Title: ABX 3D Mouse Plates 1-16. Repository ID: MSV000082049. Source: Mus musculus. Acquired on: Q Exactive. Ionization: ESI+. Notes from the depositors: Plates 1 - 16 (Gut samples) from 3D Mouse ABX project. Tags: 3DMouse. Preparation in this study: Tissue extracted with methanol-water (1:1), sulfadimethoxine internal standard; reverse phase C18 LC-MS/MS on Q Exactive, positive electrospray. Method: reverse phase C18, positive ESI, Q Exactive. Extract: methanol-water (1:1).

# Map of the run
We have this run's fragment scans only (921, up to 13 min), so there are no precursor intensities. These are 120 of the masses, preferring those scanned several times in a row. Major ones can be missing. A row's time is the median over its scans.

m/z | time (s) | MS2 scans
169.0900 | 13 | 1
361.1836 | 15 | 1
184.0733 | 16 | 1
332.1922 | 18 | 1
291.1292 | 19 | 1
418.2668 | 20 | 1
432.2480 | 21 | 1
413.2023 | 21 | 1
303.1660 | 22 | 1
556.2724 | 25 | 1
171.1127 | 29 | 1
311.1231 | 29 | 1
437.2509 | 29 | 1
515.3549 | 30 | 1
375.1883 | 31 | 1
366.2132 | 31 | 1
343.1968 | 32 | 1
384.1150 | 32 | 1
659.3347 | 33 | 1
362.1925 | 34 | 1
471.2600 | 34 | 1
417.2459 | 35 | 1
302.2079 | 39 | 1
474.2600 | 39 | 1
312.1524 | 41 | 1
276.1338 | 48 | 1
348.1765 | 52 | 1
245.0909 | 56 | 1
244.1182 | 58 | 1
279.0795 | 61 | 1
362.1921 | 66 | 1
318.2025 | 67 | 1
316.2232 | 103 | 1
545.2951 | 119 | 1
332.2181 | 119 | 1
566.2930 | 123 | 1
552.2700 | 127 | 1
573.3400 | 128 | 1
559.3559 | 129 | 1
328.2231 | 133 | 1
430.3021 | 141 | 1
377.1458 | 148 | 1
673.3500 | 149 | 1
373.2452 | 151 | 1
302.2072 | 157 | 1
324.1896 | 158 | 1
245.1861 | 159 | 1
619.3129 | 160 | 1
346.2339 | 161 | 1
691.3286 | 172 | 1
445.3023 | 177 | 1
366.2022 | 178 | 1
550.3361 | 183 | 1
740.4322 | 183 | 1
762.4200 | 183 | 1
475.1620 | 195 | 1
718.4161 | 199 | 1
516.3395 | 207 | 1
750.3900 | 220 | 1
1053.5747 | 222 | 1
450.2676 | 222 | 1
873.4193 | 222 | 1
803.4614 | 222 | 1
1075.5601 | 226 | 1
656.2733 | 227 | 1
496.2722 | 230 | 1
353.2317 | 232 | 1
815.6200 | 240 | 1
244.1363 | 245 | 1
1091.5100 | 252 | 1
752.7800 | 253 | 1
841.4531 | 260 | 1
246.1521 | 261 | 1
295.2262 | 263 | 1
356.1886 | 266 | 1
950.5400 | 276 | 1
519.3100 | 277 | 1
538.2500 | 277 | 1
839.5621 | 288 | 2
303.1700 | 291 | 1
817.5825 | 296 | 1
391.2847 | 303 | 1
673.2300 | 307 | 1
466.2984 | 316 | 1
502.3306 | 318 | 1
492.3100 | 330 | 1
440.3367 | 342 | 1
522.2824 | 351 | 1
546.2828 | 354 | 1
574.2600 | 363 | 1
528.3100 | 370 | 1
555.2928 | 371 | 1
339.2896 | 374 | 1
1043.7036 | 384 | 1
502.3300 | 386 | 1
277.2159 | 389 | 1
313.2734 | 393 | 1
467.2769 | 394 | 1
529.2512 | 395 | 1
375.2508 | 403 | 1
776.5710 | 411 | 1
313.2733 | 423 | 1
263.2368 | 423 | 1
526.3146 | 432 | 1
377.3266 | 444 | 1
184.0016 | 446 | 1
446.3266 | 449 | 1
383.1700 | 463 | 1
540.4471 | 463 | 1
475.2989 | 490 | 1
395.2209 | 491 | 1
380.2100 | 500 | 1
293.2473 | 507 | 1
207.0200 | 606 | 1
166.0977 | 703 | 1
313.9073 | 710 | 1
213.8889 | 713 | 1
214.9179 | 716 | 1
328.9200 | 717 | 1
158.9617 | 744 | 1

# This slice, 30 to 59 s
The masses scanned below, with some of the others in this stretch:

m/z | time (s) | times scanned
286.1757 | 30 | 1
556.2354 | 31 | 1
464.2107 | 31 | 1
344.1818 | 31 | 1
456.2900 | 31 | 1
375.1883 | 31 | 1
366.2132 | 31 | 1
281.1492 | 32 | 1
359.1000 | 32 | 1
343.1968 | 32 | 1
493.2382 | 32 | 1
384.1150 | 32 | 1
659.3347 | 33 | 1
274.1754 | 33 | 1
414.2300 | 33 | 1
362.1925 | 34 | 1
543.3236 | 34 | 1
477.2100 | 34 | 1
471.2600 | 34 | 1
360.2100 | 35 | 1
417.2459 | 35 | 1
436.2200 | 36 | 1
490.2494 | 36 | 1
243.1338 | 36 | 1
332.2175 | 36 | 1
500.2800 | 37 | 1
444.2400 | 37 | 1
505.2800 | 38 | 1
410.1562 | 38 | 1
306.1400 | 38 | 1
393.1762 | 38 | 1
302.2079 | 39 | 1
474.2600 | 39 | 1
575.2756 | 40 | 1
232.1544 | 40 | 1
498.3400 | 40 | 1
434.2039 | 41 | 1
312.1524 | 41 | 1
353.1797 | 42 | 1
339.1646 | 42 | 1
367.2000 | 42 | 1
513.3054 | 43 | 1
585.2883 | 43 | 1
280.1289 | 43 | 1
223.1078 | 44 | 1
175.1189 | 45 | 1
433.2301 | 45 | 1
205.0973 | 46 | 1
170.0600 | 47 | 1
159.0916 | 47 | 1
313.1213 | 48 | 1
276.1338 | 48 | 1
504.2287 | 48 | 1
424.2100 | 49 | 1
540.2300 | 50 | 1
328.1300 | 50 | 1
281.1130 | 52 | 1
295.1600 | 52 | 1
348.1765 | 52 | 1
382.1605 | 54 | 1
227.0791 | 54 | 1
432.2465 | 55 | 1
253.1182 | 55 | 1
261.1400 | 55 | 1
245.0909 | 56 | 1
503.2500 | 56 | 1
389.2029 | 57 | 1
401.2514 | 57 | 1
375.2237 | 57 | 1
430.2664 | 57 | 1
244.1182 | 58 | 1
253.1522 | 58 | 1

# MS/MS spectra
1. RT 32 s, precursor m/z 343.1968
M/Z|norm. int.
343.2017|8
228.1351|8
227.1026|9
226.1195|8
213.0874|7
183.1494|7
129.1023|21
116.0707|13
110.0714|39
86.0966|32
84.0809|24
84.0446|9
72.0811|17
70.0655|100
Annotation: Tentatively Leu-Asn-Pro, CC(C)CC(N)C(=O)NC(CC(N)=O)C(=O)N1CCCC1C(=O)O or a related isomer (C15H26N4O5, [M+H]+). Confidence 0.52.
Assigned peaks: 70.0655 C4H8N+; 72.0811 C4H10N+; 84.0446 C4H6NO+; 84.0809 C5H10N+; 86.0966 C5H12N+; 110.0714 C5H8N3+; 116.0707 C5H10NO2+; 183.1494 C10H19N2O+; 213.0874 C9H13N2O4+; 226.1195 C10H16N3O3+; 227.1026 C10H15N2O4+; 228.1351 C10H18N3O3+; 343.2017 precursor
Structure candidates for C15H26N4O5 [M+H]+, most likely first: 0.38 Leu-Asn-Pro, CC(C)CC(N)C(=O)NC(CC(N)=O)C(=O)N1CCCC1C(=O)O; 0.07 Ile-Asn-Pro, CCC(C)C(N)C(=O)NC(CC(N)=O)C(=O)N1CCCC1C(=O)O; 0.55 none of these

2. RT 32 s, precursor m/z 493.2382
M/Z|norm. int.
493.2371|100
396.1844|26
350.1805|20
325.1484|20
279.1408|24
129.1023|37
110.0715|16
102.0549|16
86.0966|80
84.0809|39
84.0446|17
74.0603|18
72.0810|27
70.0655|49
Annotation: C20H34N6NaO7+; most likely C20H34N6O7 as [M+Na]+. No structure assigned. Confidence 0.84. Likely class: Polypeptides. A better scan would help confirm this.
Assigned peaks: 70.0655 C4H8N+; 72.0810 C4H10N+; 74.0603 C3H8NO+; 84.0446 C4H6NO+; 84.0809 C5H10N+; 86.0966 C5H12N+; 102.0549 C4H8NO2+; 110.0715 C5H8N3+; 279.1408 C8H19N6O5+; 325.1484 C12H22N4NaO5+; 350.1805 C14H25N5NaO4+; 396.1844 C15H27N5NaO6+ loss of C5H7NO; 493.2371 precursor

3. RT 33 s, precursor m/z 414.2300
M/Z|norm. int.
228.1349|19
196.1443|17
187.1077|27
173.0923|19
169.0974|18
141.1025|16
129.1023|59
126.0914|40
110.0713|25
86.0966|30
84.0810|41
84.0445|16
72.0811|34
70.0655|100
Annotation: Fragments with one fitting formula: 173.0923 C7H13N2O3+, 169.0974 C8H13N2O2+, 141.1025 C7H13N2O+, 126.0914 C7H12NO+, 110.0713 C5H8N3+, 86.0966 C5H12N+, 84.0810 C5H10N+, 84.0445 C4H6NO+, 72.0811 C4H10N+, 70.0655 C4H8N+. Possible markers: 110.0713 (histidine immonium), 86.0966 (leucine or isoleucine immonium), 84.0810 (lysine or pipecolate immonium).

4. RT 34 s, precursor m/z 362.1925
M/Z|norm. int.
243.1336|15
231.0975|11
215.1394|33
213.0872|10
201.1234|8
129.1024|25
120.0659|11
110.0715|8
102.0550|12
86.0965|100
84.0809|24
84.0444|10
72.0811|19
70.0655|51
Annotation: C15H28N3O7+; most likely C15H27N3O7 as [M+H]+. No structure assigned. Confidence 0.89.
Assigned peaks: 70.0655 C4H8N+; 72.0811 C4H10N+; 84.0444 C4H6NO+; 84.0809 C5H10N+; 86.0965 C5H12N+; 102.0550 C4H8NO2+; 110.0715 C5H8N3+; 120.0659 C4H10NO3+; 201.1234 C9H17N2O3+; 213.0872 C9H13N2O4+; 215.1394 C10H19N2O3+; 231.0975 C9H15N2O5+; 243.1336 C11H19N2O4+

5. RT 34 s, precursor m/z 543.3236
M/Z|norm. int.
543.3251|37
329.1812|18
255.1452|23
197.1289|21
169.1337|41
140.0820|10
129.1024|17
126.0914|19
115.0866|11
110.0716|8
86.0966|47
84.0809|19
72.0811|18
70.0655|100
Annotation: C23H43N8O7+; most likely C23H42N8O7 as [M+H]+. No structure assigned. Confidence 0.87. Likely class: Polypeptides. A better scan would help confirm this.
Assigned peaks: 70.0655 C4H8N+; 72.0811 C4H10N+; 84.0809 C5H10N+; 86.0966 C5H12N+; 110.0716 C5H8N3+; 115.0866 C5H11N2O+; 126.0914 C7H12NO+; 140.0820 C6H10N3O+; 169.1337 C9H17N2O+; 197.1289 C10H17N2O2+; 255.1452 C11H19N4O3+; 543.3251 precursor

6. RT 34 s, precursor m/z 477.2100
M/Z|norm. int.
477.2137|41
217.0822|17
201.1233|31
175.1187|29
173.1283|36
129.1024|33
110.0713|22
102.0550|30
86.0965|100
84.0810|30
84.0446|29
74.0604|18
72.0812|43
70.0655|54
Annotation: C18H33N6O7S+; most likely C18H32N6O7S as [M+H]+. No structure assigned. A better scan would help confirm this. Confidence 0.79.
Assigned peaks: 70.0655 C4H8N+; 72.0812 C4H10N+; 74.0604 C3H8NO+; 84.0446 C4H6NO+; 84.0810 C5H10N+; 86.0965 C5H12N+; 102.0550 C4H8NO2+; 110.0713 C5H8N3+; 173.1283 C8H17N2O2+; 175.1187 C6H15N4O2+; 201.1233 C9H17N2O3+; 217.0822 C8H13N2O5+; 477.2137 precursor

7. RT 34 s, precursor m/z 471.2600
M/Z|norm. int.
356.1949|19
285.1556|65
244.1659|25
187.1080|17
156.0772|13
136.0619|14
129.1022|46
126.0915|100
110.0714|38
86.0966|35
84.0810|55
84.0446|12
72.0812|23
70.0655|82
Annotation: Ranked ion formulas (unconfirmed): C25H35N4O5+, score 0.27. Fragments with one fitting formula: 156.0772 C6H10N3O2+, 136.0619 C5H6N5+, 126.0915 C7H12NO+, 110.0714 C5H8N3+, 86.0966 C5H12N+, 84.0810 C5H10N+, 84.0446 C4H6NO+, 72.0812 C4H10N+, 70.0655 C4H8N+. Possible markers: 110.0714 (histidine immonium), 86.0966 (leucine or isoleucine immonium), 84.0810 (lysine or pipecolate immonium).

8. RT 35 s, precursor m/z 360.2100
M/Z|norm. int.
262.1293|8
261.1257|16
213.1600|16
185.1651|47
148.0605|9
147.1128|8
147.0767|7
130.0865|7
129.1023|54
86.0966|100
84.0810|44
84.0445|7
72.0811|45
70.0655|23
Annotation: Ranked ion formulas (unconfirmed): C20H30N3OS+, score 0.19. Fragments with one fitting formula: 147.1128 C6H15N2O2+, 147.0767 C5H11N2O3+, 130.0865 C6H12NO2+, 86.0966 C5H12N+, 84.0810 C5H10N+, 84.0445 C4H6NO+, 72.0811 C4H10N+, 70.0655 C4H8N+. Possible markers: 86.0966 (leucine or isoleucine immonium), 84.0810 (lysine or pipecolate immonium), 70.0655 (proline immonium).

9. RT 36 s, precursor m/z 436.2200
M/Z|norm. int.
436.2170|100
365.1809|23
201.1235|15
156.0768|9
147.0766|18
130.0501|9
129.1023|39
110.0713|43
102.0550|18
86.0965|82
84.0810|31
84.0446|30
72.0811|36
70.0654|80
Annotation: C20H30N5O6+; most likely C20H29N5O6 as [M+H]+. No structure assigned. Confidence 0.87. Likely class: Polypeptides. A better scan would help confirm this.
Assigned peaks: 70.0654 C4H8N+; 72.0811 C4H10N+; 84.0446 C4H6NO+; 84.0810 C5H10N+; 86.0965 C5H12N+; 102.0550 C4H8NO2+; 110.0713 C5H8N3+; 130.0501 C5H8NO3+; 147.0766 C5H11N2O3+; 156.0768 C6H10N3O2+; 201.1235 C9H17N2O3+; 365.1809 C17H25N4O5+ loss of C3H5NO; 436.2170 precursor
Structure candidates for C20H29N5O6 [M+H]+, most likely first: 0.16 CC(N)C(=O)NC(C)C(=O)NC(Cc1ccccc1)C(=O)NC(CCC(N)=O)C(=O)O (in silico); 0.84 none of these

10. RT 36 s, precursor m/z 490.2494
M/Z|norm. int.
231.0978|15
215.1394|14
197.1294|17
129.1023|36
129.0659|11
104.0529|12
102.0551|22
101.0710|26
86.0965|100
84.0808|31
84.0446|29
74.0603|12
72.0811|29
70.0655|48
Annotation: Tentative composition C20H36N5O9+. A better scan would help confirm this. Confidence 0.61.
Assigned peaks: 70.0655 C4H8N+; 72.0811 C4H10N+; 74.0603 C3H8NO+; 84.0446 C4H6NO+; 84.0808 C5H10N+; 86.0965 C5H12N+; 101.0710 C4H9N2O+; 102.0551 C4H8NO2+; 129.0659 C5H9N2O2+; 197.1294 C10H17N2O2+; 215.1394 C10H19N2O3+; 231.0978 C9H15N2O5+

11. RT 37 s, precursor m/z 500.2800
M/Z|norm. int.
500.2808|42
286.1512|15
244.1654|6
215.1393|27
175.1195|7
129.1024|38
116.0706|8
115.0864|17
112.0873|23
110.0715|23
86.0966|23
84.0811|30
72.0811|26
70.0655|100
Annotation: Tentative composition C21H38N7O7+. Another ion of the same compound would help confirm this. Confidence 0.63.
Assigned peaks: 70.0655 C4H8N+; 72.0811 C4H10N+; 84.0811 C5H10N+; 86.0966 C5H12N+; 110.0715 C5H8N3+; 112.0873 C5H10N3+; 115.0864 C5H11N2O+; 116.0706 C5H10NO2+; 175.1195 C6H15N4O2+; 215.1393 C10H19N2O3+; 244.1654 C11H22N3O3+; 286.1512 C11H20N5O4+; 500.2808 precursor

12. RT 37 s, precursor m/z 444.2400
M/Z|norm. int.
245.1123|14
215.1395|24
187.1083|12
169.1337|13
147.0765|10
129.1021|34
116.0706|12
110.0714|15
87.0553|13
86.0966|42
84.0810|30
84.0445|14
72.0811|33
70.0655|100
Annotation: Fragments with one fitting formula: 169.1337 C9H17N2O+, 147.0765 C5H11N2O3+, 116.0706 C5H10NO2+, 110.0714 C5H8N3+, 87.0553 C3H7N2O+, 86.0966 C5H12N+, 84.0810 C5H10N+, 84.0445 C4H6NO+, 72.0811 C4H10N+, 70.0655 C4H8N+. Possible markers: 110.0714 (histidine immonium), 86.0966 (leucine or isoleucine immonium), 84.0810 (lysine or pipecolate immonium).

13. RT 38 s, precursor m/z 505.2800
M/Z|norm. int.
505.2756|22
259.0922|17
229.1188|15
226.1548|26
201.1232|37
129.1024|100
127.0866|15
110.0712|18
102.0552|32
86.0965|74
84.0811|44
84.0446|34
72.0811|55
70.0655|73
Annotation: Fragments with one fitting formula: 127.0866 C6H11N2O+, 110.0712 C5H8N3+, 102.0552 C4H8NO2+, 86.0965 C5H12N+, 84.0811 C5H10N+, 84.0446 C4H6NO+, 72.0811 C4H10N+, 70.0655 C4H8N+. Possible markers: 110.0712 (histidine immonium), 86.0965 (leucine or isoleucine immonium), 84.0811 (lysine or pipecolate immonium).

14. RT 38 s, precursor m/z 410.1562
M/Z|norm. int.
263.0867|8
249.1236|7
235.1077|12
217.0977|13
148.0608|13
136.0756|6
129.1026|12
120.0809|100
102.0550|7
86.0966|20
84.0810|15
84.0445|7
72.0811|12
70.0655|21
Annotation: Tentatively Phe-Asp-Glu, NC(Cc1ccccc1)C(=O)NC(CC(=O)O)C(=O)NC(CCC(=O)O)C(=O)O or a related isomer (C18H23N3O8, [M+H]+). Confidence 0.52. Likely class: Polypeptides.
Assigned peaks: 70.0655 C4H8N+; 72.0811 C4H10N+; 84.0445 C4H6NO+; 84.0810 C5H10N+; 86.0966 C5H12N+; 102.0550 C4H8NO2+; 120.0809 C8H10N+; 136.0756 C8H10NO+; 148.0608 C5H10NO4+; 217.0977 C12H13N2O2+; 235.1077 C12H15N2O3+; 249.1236 C13H17N2O3+; 263.0867 C9H15N2O7+
Structure candidates for C18H23N3O8 [M+H]+, most likely first: 0.15 Phe-Asp-Glu, NC(Cc1ccccc1)C(=O)NC(CC(=O)O)C(=O)NC(CCC(=O)O)C(=O)O; 0.85 none of these

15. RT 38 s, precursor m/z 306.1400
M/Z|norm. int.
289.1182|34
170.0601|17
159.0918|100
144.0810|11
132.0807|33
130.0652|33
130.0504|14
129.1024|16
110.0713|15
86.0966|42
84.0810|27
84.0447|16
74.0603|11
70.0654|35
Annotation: Fragments with one fitting formula: 159.0918 C10H11N2+, 110.0713 C5H8N3+, 86.0966 C5H12N+, 84.0810 C5H10N+, 84.0447 C4H6NO+, 74.0603 C3H8NO+, 70.0654 C4H8N+. Possible markers: 159.0918 (tryptophan immonium), 86.0966 (leucine or isoleucine immonium), 84.0810 (lysine or pipecolate immonium).

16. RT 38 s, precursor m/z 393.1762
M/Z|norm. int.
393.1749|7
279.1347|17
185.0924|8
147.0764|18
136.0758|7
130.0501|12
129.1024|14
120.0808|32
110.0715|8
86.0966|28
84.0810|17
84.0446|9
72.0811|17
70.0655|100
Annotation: Ranked ion formulas (unconfirmed): C18H25N4O6+, score 0.28. Fragments with one fitting formula: 147.0764 C5H11N2O3+, 136.0758 C8H10NO+, 130.0501 C5H8NO3+, 120.0808 C8H10N+, 110.0715 C5H8N3+, 86.0966 C5H12N+, 84.0810 C5H10N+, 84.0446 C4H6NO+, 72.0811 C4H10N+, 70.0655 C4H8N+. Possible markers: 120.0808 (phenylalanine immonium), 86.0966 (leucine or isoleucine immonium), 84.0810 (lysine or pipecolate immonium).

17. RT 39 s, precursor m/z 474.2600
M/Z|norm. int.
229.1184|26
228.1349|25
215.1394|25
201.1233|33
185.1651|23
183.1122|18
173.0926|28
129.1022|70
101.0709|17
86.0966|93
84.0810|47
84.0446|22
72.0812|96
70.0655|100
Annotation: Ranked ion formulas (unconfirmed): C25H36N3O6+, score 0.51. If right, neutral C25H35N3O6, [M+H]+. If C25H36N3O6+: assigned product ions: 229.1184 C10H17N2O4+, 228.1349 C10H18N3O3+, 215.1394 C10H19N2O3+, 201.1233 C9H17N2O3+, 185.1651 C10H21N2O+, 183.1122 C9H15N2O2+, 173.0926 C7H13N2O3+, 101.0709 C4H9N2O+, 86.0966 C5H12N+, 84.0810 C5H10N+, 84.0446 C4H6NO+, 72.0812 C4H10N+, 70.0655 C4H8N+.

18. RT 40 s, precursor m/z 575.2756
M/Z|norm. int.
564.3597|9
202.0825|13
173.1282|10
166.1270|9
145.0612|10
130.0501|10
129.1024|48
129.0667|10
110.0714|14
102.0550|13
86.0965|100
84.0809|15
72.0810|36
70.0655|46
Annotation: Fragments with one fitting formula: 145.0612 C5H9N2O3+, 130.0501 C5H8NO3+, 110.0714 C5H8N3+, 102.0550 C4H8NO2+, 86.0965 C5H12N+, 84.0809 C5H10N+, 72.0810 C4H10N+, 70.0655 C4H8N+. Possible markers: 86.0965 (leucine or isoleucine immonium), 70.0655 (proline immonium).

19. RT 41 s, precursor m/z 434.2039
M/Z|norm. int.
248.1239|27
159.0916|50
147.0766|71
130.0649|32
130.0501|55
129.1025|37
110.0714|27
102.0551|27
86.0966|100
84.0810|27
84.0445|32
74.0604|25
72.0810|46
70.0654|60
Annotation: [M+H]+ of C20H27N5O6; probably CC(O)C(NC(=O)C(N)Cc1c[nH]c2ccccc12)C(=O)NC(CCC(N)=O)C(=O)O or a near isomer. Confidence 0.73.
Assigned peaks: 70.0654 C4H8N+; 72.0810 C4H10N+; 74.0604 C3H8NO+; 84.0445 C4H6NO+; 84.0810 C5H10N+; 86.0966 C5H12N+; 102.0551 C4H8NO2+; 110.0714 C5H8N3+; 130.0501 C5H8NO3+; 130.0649 C9H8N+; 147.0766 C5H11N2O3+; 159.0916 C10H11N2+; 248.1239 C9H18N3O5+

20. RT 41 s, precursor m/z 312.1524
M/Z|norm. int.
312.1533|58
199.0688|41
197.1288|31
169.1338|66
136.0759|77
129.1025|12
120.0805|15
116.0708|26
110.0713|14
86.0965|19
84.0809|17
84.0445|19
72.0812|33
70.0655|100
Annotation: Tentative composition C9H22N5O7+. Possibly formed in the source. Confidence 0.87.
Assigned peaks: 70.0655 C4H8N+; 72.0812 C4H10N+; 84.0445 C4H6NO+; 84.0809 C5H10N+; 86.0965 C5H12N+; 110.0713 C5H8N3+; 116.0708 C5H10NO2+; 312.1533 precursor

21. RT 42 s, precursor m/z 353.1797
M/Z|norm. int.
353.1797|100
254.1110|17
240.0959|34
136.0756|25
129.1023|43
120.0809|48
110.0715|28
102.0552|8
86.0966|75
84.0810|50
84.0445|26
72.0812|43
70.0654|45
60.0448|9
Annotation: C14H26N4NaO5+; most likely C14H26N4O5 as [M+Na]+. No structure assigned. Another ion of the same compound would help confirm this. Confidence 0.83.
Assigned peaks: 60.0448 C2H6NO+; 70.0654 C4H8N+; 72.0812 C4H10N+; 84.0445 C4H6NO+; 84.0810 C5H10N+; 86.0966 C5H12N+; 102.0552 C4H8NO2+; 110.0715 C5H8N3+; 120.0809 C8H10N+; 136.0756 C8H10NO+; 240.0959 C8H15N3NaO4+; 254.1110 C9H17N3NaO4+ loss of C5H9NO; 353.1797 precursor

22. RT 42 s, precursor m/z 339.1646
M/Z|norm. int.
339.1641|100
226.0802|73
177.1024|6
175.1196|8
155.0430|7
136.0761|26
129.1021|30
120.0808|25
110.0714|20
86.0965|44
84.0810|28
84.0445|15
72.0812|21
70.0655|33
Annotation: Tentative composition C13H24N4NaO5+. Confidence 0.53.
Assigned peaks: 70.0655 C4H8N+; 72.0812 C4H10N+; 84.0445 C4H6NO+; 84.0810 C5H10N+; 86.0965 C5H12N+; 110.0714 C5H8N3+; 120.0808 C8H10N+; 136.0761 C8H10NO+; 155.0430 C4H8N2NaO3+; 175.1196 C6H15N4O2+; 177.1024 C10H13N2O+; 226.0802 C7H13N3NaO4+; 339.1641 precursor

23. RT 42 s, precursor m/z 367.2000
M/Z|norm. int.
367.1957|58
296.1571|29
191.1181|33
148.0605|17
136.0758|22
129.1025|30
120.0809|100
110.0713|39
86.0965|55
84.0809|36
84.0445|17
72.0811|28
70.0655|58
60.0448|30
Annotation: Fragments with one fitting formula: 136.0758 C8H10NO+, 120.0809 C8H10N+, 110.0713 C5H8N3+, 86.0965 C5H12N+, 84.0809 C5H10N+, 84.0445 C4H6NO+, 72.0811 C4H10N+, 70.0655 C4H8N+, 60.0448 C2H6NO+. Possible markers: 136.0758 (tyrosine immonium), 120.0809 (phenylalanine immonium), 110.0713 (histidine immonium).

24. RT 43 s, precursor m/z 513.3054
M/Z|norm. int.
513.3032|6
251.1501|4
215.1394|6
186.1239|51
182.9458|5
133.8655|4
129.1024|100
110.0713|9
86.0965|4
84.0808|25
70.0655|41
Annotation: Fragments with one fitting formula: 110.0713 C5H8N3+, 84.0808 C5H10N+, 70.0655 C4H8N+. Possible markers: 84.0808 (lysine or pipecolate immonium), 70.0655 (proline immonium).

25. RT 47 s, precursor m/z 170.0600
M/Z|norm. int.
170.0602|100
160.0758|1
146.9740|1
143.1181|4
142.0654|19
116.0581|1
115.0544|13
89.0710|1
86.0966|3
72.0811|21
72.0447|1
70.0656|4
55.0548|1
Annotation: Ion formula C11H8NO+; adduct and structure open. Confidence 1.00.
Assigned peaks: 115.0544 C9H7+ loss of C2HNO; 142.0654 C10H8N+ loss of CO; 170.0602 precursor

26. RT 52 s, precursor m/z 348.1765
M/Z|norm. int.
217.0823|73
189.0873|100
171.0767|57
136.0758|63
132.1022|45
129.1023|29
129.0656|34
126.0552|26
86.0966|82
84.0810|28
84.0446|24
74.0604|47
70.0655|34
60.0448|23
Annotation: Tentatively Thr-Asp-Ile, CCC(C)C(NC(=O)C(CC(=O)O)NC(=O)C(N)C(C)O)C(=O)O or a related isomer (C14H25N3O7, [M+H]+). Confidence 0.52.
Assigned peaks: 60.0448 C2H6NO+; 70.0655 C4H8N+; 74.0604 C3H8NO+; 84.0446 C4H6NO+; 84.0810 C5H10N+; 86.0966 C5H12N+; 126.0552 C6H8NO2+; 129.0656 C5H9N2O2+; 132.1022 C6H14NO2+; 136.0758 C8H10NO+; 171.0767 C7H11N2O3+; 189.0873 C7H13N2O4+; 217.0823 C8H13N2O5+
Structure candidates for C14H25N3O7 [M+H]+, most likely first: 0.29 Thr-Asp-Ile, CCC(C)C(NC(=O)C(CC(=O)O)NC(=O)C(N)C(C)O)C(=O)O; 0.10 Thr-Asp-Leu, CC(C)CC(NC(=O)C(CC(=O)O)NC(=O)C(N)C(C)O)C(=O)O; 0.61 none of these

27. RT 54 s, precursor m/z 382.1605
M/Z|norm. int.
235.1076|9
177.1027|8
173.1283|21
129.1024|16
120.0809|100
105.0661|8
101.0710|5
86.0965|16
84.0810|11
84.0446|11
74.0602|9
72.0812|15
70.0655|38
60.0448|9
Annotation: Tentatively Phe-Asp-Thr, CC(O)C(NC(=O)C(CC(=O)O)NC(=O)C(N)Cc1ccccc1)C(=O)O or a related isomer (C17H23N3O7, [M+H]+). Confidence 0.52. Likely class: Polypeptides.
Assigned peaks: 60.0448 C2H6NO+; 70.0655 C4H8N+; 72.0812 C4H10N+; 74.0602 C3H8NO+; 84.0446 C4H6NO+; 84.0810 C5H10N+; 86.0965 C5H12N+; 101.0710 C4H9N2O+; 105.0661 C3H9N2O2+; 120.0809 C8H10N+; 173.1283 C8H17N2O2+; 177.1027 C10H13N2O+; 235.1076 C12H15N2O3+
Structure candidates for C17H23N3O7 [M+H]+, most likely first: 0.41 Phe-Asp-Thr, CC(O)C(NC(=O)C(CC(=O)O)NC(=O)C(N)Cc1ccccc1)C(=O)O; 0.05 Phe-Ser-Glu, NC(Cc1ccccc1)C(=O)NC(CO)C(=O)NC(CCC(=O)O)C(=O)O; 0.03 Ser-Phe-Glu, NC(CO)C(=O)NC(Cc1ccccc1)C(=O)NC(CCC(=O)O)C(=O)O; 0.51 none of these

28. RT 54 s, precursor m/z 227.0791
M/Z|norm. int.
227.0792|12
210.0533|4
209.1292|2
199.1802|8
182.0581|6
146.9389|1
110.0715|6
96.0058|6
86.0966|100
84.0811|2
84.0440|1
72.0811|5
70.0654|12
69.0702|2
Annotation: Ion formula C11H12N2NaO2+; adduct and structure open.

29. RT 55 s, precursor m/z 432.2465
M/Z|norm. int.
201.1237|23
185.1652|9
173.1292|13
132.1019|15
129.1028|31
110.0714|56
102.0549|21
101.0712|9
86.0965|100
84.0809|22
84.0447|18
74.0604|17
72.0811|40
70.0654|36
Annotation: Fragments with one fitting formula: 132.1019 C6H14NO2+, 110.0714 C5H8N3+, 102.0549 C4H8NO2+, 101.0712 C4H9N2O+, 86.0965 C5H12N+, 84.0809 C5H10N+, 84.0447 C4H6NO+, 74.0604 C3H8NO+, 72.0811 C4H10N+, 70.0654 C4H8N+. Possible markers: 110.0714 (histidine immonium), 86.0965 (leucine or isoleucine immonium), 84.0809 (lysine or pipecolate immonium).

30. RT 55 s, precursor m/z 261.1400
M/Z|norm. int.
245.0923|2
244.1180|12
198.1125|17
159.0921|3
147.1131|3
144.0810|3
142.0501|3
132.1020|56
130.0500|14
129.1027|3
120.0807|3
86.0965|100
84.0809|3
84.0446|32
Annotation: Fragments with one fitting formula: 132.1020 C6H14NO2+, 86.0965 C5H12N+, 84.0446 C4H6NO+. Possible markers: 86.0965 (leucine or isoleucine immonium), 84.0446 (glutamate or glutamine fragment).

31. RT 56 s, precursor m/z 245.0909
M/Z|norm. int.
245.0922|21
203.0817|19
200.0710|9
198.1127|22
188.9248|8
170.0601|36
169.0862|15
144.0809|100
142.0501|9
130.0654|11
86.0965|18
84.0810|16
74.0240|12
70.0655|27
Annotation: Tentative composition C13H13N2O3+. A better scan would help confirm this. Confidence 0.56.
Assigned peaks: 70.0655 C4H8N+; 74.0240 C2H4NO2+; 130.0654 C9H8N+; 142.0501 C6H8NO3+; 144.0809 C10H10N+; 170.0601 C11H8NO+ loss of C2H5NO2; 200.0710 C12H10NO2+ loss of CH3NO; 203.0817 C11H11N2O2+ loss of C2H2O; 245.0922 precursor
Structure candidates for C13H12N2O3 [M+H]+, most likely first: 0.07 2-[2-(1H-indol-3-yl)-4-oxoazetidin-1-yl]acetic acid, O=C(O)CN1C(=O)CC1c1c[nH]c2ccccc12; 0.05 O=Cn1c2c(c3ccccc31)CC(C(=O)O)NC2; 0.88 none of these

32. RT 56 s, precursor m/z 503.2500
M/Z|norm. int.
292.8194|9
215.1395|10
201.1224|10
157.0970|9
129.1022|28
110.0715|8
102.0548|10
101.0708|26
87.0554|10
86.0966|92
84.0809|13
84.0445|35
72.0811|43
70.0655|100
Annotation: Tentative composition C24H33N6O6+. What was isolated is the M+2 isotope of that ion. Confidence 0.52.

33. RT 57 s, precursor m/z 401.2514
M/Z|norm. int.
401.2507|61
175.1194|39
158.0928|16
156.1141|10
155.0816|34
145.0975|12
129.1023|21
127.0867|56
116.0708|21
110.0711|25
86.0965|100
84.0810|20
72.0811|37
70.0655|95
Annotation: Tentative composition C17H33N6O5+. Confidence 0.57.
Assigned peaks: 70.0655 C4H8N+; 72.0811 C4H10N+; 84.0810 C5H10N+; 86.0965 C5H12N+; 110.0711 C5H8N3+; 116.0708 C5H10NO2+; 127.0867 C6H11N2O+; 145.0975 C6H13N2O2+; 155.0816 C7H11N2O2+; 156.1141 C7H14N3O+; 158.0928 C6H12N3O2+; 175.1194 C6H15N4O2+; 401.2507 precursor

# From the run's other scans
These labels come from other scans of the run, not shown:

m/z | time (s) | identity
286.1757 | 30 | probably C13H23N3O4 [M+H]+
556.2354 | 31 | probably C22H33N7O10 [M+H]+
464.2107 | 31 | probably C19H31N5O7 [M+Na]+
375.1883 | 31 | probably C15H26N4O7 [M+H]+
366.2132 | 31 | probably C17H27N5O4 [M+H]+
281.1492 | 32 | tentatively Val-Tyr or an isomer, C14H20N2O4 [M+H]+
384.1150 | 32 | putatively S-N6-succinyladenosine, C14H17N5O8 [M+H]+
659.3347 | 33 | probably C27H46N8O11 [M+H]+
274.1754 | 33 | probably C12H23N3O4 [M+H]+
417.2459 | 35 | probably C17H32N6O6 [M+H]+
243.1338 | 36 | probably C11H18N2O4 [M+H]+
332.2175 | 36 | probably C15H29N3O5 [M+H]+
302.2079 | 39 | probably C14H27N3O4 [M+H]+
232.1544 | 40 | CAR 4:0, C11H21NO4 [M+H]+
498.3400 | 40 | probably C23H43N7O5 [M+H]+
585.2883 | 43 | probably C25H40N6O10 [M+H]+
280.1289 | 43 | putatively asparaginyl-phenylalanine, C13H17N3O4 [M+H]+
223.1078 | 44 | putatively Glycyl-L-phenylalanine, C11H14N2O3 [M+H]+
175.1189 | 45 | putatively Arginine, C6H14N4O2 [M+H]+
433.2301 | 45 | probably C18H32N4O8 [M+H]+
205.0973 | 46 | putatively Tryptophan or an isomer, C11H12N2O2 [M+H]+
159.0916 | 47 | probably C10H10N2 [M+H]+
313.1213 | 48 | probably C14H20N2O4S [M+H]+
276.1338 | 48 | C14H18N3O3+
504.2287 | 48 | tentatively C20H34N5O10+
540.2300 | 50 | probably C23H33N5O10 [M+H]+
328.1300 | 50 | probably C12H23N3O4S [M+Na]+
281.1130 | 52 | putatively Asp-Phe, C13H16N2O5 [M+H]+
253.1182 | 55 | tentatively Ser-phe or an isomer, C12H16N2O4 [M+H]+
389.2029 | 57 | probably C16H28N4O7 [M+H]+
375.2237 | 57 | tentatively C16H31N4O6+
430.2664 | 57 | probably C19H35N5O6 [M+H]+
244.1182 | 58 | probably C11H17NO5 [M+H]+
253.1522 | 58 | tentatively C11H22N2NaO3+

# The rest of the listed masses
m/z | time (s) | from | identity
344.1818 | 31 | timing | probably [M+H-H2O]+ of the molecule that gives 362.1925 (C15H27N3O7)
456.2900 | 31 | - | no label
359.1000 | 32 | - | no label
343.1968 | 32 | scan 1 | tentatively Leu-Asn-Pro or an isomer, C15H26N4O5 [M+H]+
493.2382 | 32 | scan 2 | probably C20H34N6O7 [M+Na]+
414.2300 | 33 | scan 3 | no label
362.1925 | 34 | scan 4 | probably C15H27N3O7 [M+H]+
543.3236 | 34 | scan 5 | probably C23H42N8O7 [M+H]+
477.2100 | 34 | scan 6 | probably C18H32N6O7S [M+H]+
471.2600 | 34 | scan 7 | no label
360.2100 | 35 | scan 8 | no label
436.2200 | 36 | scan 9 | probably C20H29N5O6 [M+H]+
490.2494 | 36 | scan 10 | tentatively C20H36N5O9+
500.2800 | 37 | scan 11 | tentatively C21H38N7O7+
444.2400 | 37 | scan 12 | no label
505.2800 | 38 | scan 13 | no label
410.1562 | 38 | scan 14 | tentatively Phe-Asp-Glu or an isomer, C18H23N3O8 [M+H]+
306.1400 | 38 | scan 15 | no label
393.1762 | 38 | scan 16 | no label
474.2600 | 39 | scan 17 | no label
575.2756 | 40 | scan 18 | no label
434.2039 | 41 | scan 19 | likely CC(O)C(NC(=O)C(N)Cc1c[nH]c2ccccc12)C(=O)NC(CCC(N)=O)C(=O)O or an isomer, C20H27N5O6 [M+H]+
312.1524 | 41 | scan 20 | tentatively C9H22N5O7+
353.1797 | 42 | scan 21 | probably C14H26N4O5 [M+Na]+
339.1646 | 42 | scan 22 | tentatively C13H24N4NaO5+
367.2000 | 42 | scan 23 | no label
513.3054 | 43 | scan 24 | no label
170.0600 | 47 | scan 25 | C11H8NO+
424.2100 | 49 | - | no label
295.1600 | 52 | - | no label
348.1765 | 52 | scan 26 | tentatively Thr-Asp-Ile or an isomer, C14H25N3O7 [M+H]+
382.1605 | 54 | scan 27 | tentatively Phe-Asp-Thr or an isomer, C17H23N3O7 [M+H]+
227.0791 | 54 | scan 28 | probably C11H12N2NaO2+
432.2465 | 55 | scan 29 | no label
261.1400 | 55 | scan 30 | no label
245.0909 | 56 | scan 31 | tentatively C13H13N2O3+
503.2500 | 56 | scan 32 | perhaps an isotope peak of C24H33N6O6+
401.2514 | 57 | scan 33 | tentatively C17H33N6O5+

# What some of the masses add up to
- At 34 s, 2 masses probably come from one molecule, C15H27N3O7: 362.1925 [M+H]+ and 344.1818 [M+H-H2O]+.